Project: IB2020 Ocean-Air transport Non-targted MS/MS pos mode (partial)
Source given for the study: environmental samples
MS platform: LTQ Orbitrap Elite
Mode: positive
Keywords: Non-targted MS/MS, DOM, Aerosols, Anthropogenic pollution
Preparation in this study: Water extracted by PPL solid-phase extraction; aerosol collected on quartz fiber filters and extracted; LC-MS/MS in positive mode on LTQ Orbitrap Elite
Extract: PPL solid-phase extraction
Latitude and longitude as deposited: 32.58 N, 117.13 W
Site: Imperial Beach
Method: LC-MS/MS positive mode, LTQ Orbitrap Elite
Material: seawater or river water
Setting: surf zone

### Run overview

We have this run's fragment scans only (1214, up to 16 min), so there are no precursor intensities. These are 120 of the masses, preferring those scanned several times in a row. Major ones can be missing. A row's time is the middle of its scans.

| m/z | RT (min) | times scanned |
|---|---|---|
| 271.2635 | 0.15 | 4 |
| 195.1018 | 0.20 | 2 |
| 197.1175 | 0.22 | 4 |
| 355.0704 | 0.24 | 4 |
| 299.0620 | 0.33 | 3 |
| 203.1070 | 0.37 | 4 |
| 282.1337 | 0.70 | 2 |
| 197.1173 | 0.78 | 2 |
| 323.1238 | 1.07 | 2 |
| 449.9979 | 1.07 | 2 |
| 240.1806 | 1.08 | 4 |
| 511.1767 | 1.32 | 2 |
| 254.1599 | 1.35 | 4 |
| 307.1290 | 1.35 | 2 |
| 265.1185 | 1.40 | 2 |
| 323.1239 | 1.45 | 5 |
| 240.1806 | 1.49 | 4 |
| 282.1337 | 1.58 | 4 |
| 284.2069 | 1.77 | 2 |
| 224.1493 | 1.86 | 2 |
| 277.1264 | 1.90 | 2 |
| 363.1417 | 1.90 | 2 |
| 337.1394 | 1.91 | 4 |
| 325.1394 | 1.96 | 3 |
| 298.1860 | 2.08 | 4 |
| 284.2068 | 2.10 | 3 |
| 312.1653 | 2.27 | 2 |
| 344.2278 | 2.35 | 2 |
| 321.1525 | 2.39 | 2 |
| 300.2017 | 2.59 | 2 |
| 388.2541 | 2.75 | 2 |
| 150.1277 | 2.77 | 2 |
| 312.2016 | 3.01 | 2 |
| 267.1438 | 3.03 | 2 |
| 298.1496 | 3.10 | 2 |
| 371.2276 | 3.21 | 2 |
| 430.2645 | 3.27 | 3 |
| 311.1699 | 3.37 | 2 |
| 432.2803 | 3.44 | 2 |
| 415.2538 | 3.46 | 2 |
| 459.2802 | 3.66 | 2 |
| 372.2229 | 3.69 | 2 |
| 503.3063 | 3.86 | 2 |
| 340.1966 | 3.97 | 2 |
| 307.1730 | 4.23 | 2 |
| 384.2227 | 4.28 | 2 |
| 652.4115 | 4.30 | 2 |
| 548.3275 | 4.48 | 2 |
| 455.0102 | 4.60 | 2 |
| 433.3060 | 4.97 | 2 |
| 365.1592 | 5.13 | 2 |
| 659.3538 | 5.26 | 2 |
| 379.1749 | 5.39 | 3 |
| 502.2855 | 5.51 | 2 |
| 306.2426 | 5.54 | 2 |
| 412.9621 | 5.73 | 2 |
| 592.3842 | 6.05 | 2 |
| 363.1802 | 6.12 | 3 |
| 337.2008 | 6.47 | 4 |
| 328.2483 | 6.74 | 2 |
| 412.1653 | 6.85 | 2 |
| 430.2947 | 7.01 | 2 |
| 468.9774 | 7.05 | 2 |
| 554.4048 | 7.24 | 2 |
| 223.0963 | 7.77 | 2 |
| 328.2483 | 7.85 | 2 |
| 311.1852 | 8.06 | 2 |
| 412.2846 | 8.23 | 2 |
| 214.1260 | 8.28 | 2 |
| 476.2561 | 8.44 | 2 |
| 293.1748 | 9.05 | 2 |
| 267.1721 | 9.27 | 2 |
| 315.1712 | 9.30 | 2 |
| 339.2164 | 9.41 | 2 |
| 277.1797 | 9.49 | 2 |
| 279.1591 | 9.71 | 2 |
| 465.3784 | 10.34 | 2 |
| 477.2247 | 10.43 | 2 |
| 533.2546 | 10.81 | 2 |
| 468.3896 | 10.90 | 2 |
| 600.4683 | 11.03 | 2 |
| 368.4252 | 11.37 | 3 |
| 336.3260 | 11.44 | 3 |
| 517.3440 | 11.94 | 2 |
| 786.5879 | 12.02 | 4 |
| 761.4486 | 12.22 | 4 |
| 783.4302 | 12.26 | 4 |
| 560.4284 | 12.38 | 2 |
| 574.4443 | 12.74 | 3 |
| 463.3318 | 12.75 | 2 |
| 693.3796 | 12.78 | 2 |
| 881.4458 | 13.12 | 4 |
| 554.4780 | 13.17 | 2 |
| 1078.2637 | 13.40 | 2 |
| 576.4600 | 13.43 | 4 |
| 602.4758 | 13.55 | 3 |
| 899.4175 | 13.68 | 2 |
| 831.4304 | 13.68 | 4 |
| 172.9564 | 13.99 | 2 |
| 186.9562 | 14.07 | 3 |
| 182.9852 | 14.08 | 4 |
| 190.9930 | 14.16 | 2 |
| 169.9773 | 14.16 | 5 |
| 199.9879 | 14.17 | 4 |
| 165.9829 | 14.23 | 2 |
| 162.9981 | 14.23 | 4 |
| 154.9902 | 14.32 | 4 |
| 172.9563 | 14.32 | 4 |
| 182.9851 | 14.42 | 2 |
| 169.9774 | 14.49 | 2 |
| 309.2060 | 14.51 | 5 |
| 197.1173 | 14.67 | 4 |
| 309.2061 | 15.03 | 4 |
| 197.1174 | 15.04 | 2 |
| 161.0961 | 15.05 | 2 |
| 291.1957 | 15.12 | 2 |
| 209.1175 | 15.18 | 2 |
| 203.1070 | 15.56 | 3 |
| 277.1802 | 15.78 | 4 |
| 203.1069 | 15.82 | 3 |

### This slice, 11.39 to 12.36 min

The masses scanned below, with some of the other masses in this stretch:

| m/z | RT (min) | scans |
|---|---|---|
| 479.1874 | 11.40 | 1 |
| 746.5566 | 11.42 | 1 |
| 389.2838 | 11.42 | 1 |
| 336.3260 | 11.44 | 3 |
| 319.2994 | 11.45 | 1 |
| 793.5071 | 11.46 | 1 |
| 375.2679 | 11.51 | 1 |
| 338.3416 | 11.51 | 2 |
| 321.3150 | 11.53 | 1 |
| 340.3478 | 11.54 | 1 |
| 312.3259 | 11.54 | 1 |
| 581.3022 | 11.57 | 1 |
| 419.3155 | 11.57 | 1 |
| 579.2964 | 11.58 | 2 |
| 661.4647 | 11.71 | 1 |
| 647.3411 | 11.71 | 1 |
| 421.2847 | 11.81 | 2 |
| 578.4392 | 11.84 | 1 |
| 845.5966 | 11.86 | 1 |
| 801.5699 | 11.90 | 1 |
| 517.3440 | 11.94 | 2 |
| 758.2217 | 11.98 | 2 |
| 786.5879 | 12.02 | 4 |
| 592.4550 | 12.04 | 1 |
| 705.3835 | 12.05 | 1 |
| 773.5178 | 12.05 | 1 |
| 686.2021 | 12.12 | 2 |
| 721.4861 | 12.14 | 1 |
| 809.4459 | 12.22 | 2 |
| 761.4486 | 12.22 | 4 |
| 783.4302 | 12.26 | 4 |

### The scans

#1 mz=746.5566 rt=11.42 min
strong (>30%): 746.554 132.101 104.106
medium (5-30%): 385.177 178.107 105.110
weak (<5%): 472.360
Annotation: Ion C44H76NO8+, likely [M+H]+ of C44H75NO8; structure open. Likely class: Glycerolipids.
Assigned peaks:
  746.554 precursor
  178.107 C7H16NO4+
  132.101 C6H14NO2+
  104.106 C5H14NO+

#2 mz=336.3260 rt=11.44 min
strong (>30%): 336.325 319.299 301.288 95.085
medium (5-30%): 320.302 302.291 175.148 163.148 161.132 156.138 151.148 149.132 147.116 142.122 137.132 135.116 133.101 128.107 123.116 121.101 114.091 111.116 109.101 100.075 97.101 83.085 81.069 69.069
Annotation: A weak lead: FA 22:2 amide, C22H41NO, [M+H]+.
Assigned peaks:
  336.325 precursor
  319.299 C22H39O+ (NH3 lost)
  301.288 C22H37+ (H2O + NH3 lost)
  175.148 C13H19+
  163.148 C12H19+
  161.132 C12H17+
  156.138 C9H18NO+
  151.148 C11H19+
  149.132 C11H17+
  147.116 C11H15+
  142.122 C8H16NO+
  137.132 C10H17+
  135.116 C10H15+
  133.101 C10H13+
  128.107 C7H14NO+
  123.116 C9H15+
  121.101 C9H13+
  114.091 C6H12NO+
  111.116 C8H15+
  109.101 C8H13+
  100.075 C5H10NO+
  97.101 C7H13+
  95.085 C7H11+
  83.085 C6H11+
  81.069 C6H9+
  69.069 C5H9+

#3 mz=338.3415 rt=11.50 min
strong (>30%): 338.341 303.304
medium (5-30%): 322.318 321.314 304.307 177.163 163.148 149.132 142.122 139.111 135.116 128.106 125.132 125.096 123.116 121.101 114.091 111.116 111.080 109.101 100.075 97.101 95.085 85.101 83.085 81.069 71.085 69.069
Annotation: C22H43NO, seen as [M+H]+: FA 22:1 amide. Class: fatty acid amide.
Assigned peaks:
  338.341 precursor
  321.314 C22H41O+ (NH3 lost)
  303.304 C22H39+ (H2O + NH3 lost)
  177.163 C13H21+
  163.148 C12H19+
  149.132 C11H17+
  142.122 C8H16NO+
  139.111 C9H15O+
  135.116 C10H15+
  128.106 C7H14NO+
  125.132 C9H17+
  125.096 C8H13O+
  123.116 C9H15+
  121.101 C9H13+
  114.091 C6H12NO+
  111.116 C8H15+
  111.080 C7H11O+
  109.101 C8H13+
  100.075 C5H10NO+
  97.101 C7H13+
  95.085 C7H11+
  85.101 C6H13+
  83.085 C6H11+
  81.069 C6H9+
  71.085 C5H11+
  69.069 C5H9+

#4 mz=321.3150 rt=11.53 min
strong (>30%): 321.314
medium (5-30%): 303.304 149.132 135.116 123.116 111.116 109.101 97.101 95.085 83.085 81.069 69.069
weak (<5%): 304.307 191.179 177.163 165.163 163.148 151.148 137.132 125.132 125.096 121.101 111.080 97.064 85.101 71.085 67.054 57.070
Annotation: Elutes with scan 3, and together they fit one molecule, C22H43NO, as [M+H]+ there and [M+H-NH3]+ here. The ion is then C22H41O+.
Assigned peaks:
  321.314 precursor
  303.304 C22H39+ (H2O lost)
  191.179 C14H23+
  177.163 C13H21+
  165.163 C12H21+
  163.148 C12H19+
  151.148 C11H19+
  149.132 C11H17+
  137.132 C10H17+
  135.116 C10H15+
  125.132 C9H17+
  125.096 C8H13O+
  123.116 C9H15+
  121.101 C9H13+
  111.116 C8H15+
  111.080 C7H11O+
  109.101 C8H13+
  97.101 C7H13+
  97.064 C6H9O+
  95.085 C7H11+
  85.101 C6H13+
  83.085 C6H11+
  81.069 C6H9+
  71.085 C5H11+
  69.069 C5H9+
  67.054 C5H7+
  57.070 C4H9+

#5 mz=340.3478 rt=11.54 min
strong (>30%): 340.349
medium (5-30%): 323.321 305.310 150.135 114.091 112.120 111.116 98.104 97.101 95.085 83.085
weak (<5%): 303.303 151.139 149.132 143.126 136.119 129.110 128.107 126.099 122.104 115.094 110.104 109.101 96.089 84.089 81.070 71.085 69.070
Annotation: Neutral losses: NH3 to 323.321, H2O + NH3 to 305.310. Fragments with one fitting formula: 128.107 C7H14NO+, 114.091 C6H12NO+, 97.101 C7H13+, 95.085 C7H11+, 83.085 C6H11+, 81.070 C6H9+, 71.085 C5H11+, 69.070 C5H9+. Formula: undetermined. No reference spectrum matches.

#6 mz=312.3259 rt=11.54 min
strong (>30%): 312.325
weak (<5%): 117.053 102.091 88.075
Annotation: [M+H]+ of C20H41NO; a weak lead is 4-hexadecylmorpholine, CCCCCCCCCCCCCCCCN1CCOCC1 or something close to it.
Assigned peaks:
  312.325 precursor
  102.091 C5H12NO+
  88.075 C4H10NO+

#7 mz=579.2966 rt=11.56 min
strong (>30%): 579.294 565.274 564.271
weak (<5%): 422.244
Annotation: Ion C35H39N4O4+, likely [M+H]+ of C35H38N4O4; structure open.
Assigned peaks:
  579.294 precursor
  564.271 C34H36N4O4+•
Chance of each structure for C35H38N4O4 [M+H]+:
  CCC1=C(C)C2=NC1=CC1=C(C)C3=C(O)CC(=C4NC(=C(C)C5=NC(=C2)C(C(C)=O)=C5C)C(C)C4CCC(=O)OC)C3=N1: 0.14
  CCC(O)=C1C2=NC(=C1C)C=C1NC(=C3CC(=O)C4=C(C)C(=CC5=NC(=C2)C(C)=C5CC)N=C34)C(CCC(=O)OC)C1C: 0.09
  other: 0.77

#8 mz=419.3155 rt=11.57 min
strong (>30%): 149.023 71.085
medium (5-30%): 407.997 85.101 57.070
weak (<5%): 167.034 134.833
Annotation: Ranked ion formulas (unconfirmed): C26H43O4+ 0.89. If right, neutral C26H42O4, [M+H]+. Assuming C26H43O4+: fragments: 167.034 C8H7O4+, 149.023 C8H5O3+, 85.101 C6H13+, 71.085 C5H11+, 57.070 C4H9+. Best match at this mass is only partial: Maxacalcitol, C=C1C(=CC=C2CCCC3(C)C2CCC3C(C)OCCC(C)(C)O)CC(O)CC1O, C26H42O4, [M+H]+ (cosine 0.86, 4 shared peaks).

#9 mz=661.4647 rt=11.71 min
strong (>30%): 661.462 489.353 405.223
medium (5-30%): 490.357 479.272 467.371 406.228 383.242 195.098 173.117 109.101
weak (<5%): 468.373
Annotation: Tentative composition C37H66NaO8+.
Assigned peaks:
  661.462 precursor
  489.353 C28H50NaO5+
  467.371 C28H51O5+
  405.223 C21H34NaO6+
  383.242 C21H35O6+
  195.098 C9H16NaO3+
  173.117 C9H17O3+
  109.101 C8H13+

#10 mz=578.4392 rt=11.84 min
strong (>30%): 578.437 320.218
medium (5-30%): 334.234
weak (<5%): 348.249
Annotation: Tentative composition C32H61NNaO6+.
Assigned peaks:
  578.437 precursor
  348.249 C19H35NNaO3+
  334.234 C18H33NNaO3+
  320.218 C17H31NNaO3+

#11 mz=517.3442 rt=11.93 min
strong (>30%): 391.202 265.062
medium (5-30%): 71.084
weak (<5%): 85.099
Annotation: Tentative composition C31H50O4P+. Likely class: Organic phosphoric acids and derivatives.
Assigned peaks:
  391.202 C22H32O4P+
  265.062 C13H14O4P+

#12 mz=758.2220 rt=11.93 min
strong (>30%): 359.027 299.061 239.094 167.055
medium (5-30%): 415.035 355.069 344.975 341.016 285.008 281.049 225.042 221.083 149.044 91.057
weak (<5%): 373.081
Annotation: Reads as siloxane background ion.

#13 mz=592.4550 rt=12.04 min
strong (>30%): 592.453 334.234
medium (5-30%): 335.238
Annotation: Ion C33H63NNaO6+, likely [M+Na]+ of C33H63NO6; structure open. Likely class: Carboxylic acids and derivatives.
Assigned peaks:
  592.453 precursor
  334.234 C18H33NNaO3+
Chance of each structure for C33H63NO6 [M+Na]+:
  CC(C)CCCCCCCCCCC(CC(=O)NCC(=O)O)OC(=O)CC(O)CCCCCCCCCC(C)C (in silico): 0.12
  COC(=O)CNC(=O)CC(CCCCCCCCCC(C)C)OC(=O)CC(O)CCCCCCCCCC(C)C (in silico): 0.05
  other: 0.83

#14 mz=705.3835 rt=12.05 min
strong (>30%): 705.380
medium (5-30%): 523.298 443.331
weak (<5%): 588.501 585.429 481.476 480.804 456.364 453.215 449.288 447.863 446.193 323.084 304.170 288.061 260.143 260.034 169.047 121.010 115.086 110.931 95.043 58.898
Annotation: Tentative composition C36H58NaO12+. This scan alone may not settle the call.

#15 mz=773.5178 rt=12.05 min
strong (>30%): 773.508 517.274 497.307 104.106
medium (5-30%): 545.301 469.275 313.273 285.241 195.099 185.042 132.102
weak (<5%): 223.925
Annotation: Tentative composition C37H77N2O12S+. Another ion of the same compound would help confirm this.

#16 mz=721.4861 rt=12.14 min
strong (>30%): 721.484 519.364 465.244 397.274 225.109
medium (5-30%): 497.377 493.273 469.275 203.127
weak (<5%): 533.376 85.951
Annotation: Tentative composition C39H70NaO10+.
Assigned peaks:
  721.484 precursor
  519.364 C29H52NaO6+
  469.275 C23H42NaO8+
  465.244 C23H38NaO8+
  225.109 C10H18NaO4+
  203.127 C10H19O4+

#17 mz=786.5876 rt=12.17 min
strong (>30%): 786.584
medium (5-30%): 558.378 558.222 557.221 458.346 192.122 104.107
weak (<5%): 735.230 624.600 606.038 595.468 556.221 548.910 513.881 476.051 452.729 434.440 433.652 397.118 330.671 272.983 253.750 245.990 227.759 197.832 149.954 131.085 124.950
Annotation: Tentative composition C47H80NO8+. This scan alone may not settle the call.

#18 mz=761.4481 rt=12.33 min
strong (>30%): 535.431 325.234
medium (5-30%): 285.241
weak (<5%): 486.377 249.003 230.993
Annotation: A weak lead: SQDG 28:0, C37H70O12S, [M+Na]+.
Assigned peaks:
  535.431 C31H60NaO5+
  325.234 C17H34NaO4+
  285.241 C17H33O3+
  249.003 C6H10NaO7S+

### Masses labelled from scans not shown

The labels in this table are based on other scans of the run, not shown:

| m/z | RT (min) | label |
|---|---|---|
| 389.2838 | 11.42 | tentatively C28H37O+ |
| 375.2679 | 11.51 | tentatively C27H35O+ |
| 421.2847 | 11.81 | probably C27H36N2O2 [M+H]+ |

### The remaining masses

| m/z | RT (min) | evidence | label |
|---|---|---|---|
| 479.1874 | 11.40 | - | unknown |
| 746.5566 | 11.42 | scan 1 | probably C44H75NO8 [M+H]+ |
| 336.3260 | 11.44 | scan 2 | tentatively FA 22:2 amide, C22H41NO [M+H]+, usually a lab contaminant |
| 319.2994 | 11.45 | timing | probably [M+H-NH3]+ of the molecule that gives 336.3260 (tentatively FA 22:2 amide), usually a lab contaminant |
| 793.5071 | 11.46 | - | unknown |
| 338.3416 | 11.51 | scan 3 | putatively FA 22:1 amide, C22H43NO [M+H]+, usually a lab contaminant |
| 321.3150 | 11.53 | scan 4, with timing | probably [M+H-NH3]+ of the molecule that gives 338.3416 (putatively FA 22:1 amide), usually a lab contaminant |
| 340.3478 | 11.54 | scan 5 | unknown |
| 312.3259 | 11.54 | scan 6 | tentatively 4-hexadecylmorpholine or an isomer, C20H41NO [M+H]+, usually a lab contaminant |
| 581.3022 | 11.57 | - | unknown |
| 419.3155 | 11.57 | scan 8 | unknown |
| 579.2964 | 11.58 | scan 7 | probably C35H38N4O4 [M+H]+ |
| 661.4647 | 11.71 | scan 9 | tentatively C37H66NaO8+ |
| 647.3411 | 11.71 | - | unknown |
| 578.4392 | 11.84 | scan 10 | tentatively C32H61NNaO6+ |
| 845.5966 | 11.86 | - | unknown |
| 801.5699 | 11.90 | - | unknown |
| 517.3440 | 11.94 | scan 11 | tentatively C31H50O4P+ |
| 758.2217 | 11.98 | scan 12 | probably a siloxane background ion |
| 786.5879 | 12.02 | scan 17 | tentatively C47H80NO8+ |
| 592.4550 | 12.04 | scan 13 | probably C33H63NO6 [M+Na]+ |
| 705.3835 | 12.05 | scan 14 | tentatively C36H58NaO12+ |
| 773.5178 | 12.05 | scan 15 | tentatively C37H77N2O12S+ |
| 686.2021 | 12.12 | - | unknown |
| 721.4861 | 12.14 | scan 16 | tentatively C39H70NaO10+ |
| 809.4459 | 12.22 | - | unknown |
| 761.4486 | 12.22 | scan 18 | tentatively SQDG 28:0, C37H70O12S [M+Na]+ |
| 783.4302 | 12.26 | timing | probably [M+2Na-H]+ of the molecule that gives 761.4486 (tentatively SQDG 28:0) |

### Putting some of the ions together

- At 11.44 min, 2 masses probably come from one molecule, tentatively FA 22:2 amide (C22H41NO), usually a lab contaminant: 336.3260 [M+H]+ and 319.2994 [M+H-NH3]+.
- At 11.51 min, 2 masses probably come from one molecule, putatively FA 22:1 amide (C22H43NO), usually a lab contaminant: 338.3416 [M+H]+ and 321.3150 [M+H-NH3]+.
- At 12.22 min, 2 masses probably come from one molecule, tentatively SQDG 28:0 (C37H70O12S): 761.4486 [M+Na]+ and 783.4302 [M+2Na-H]+.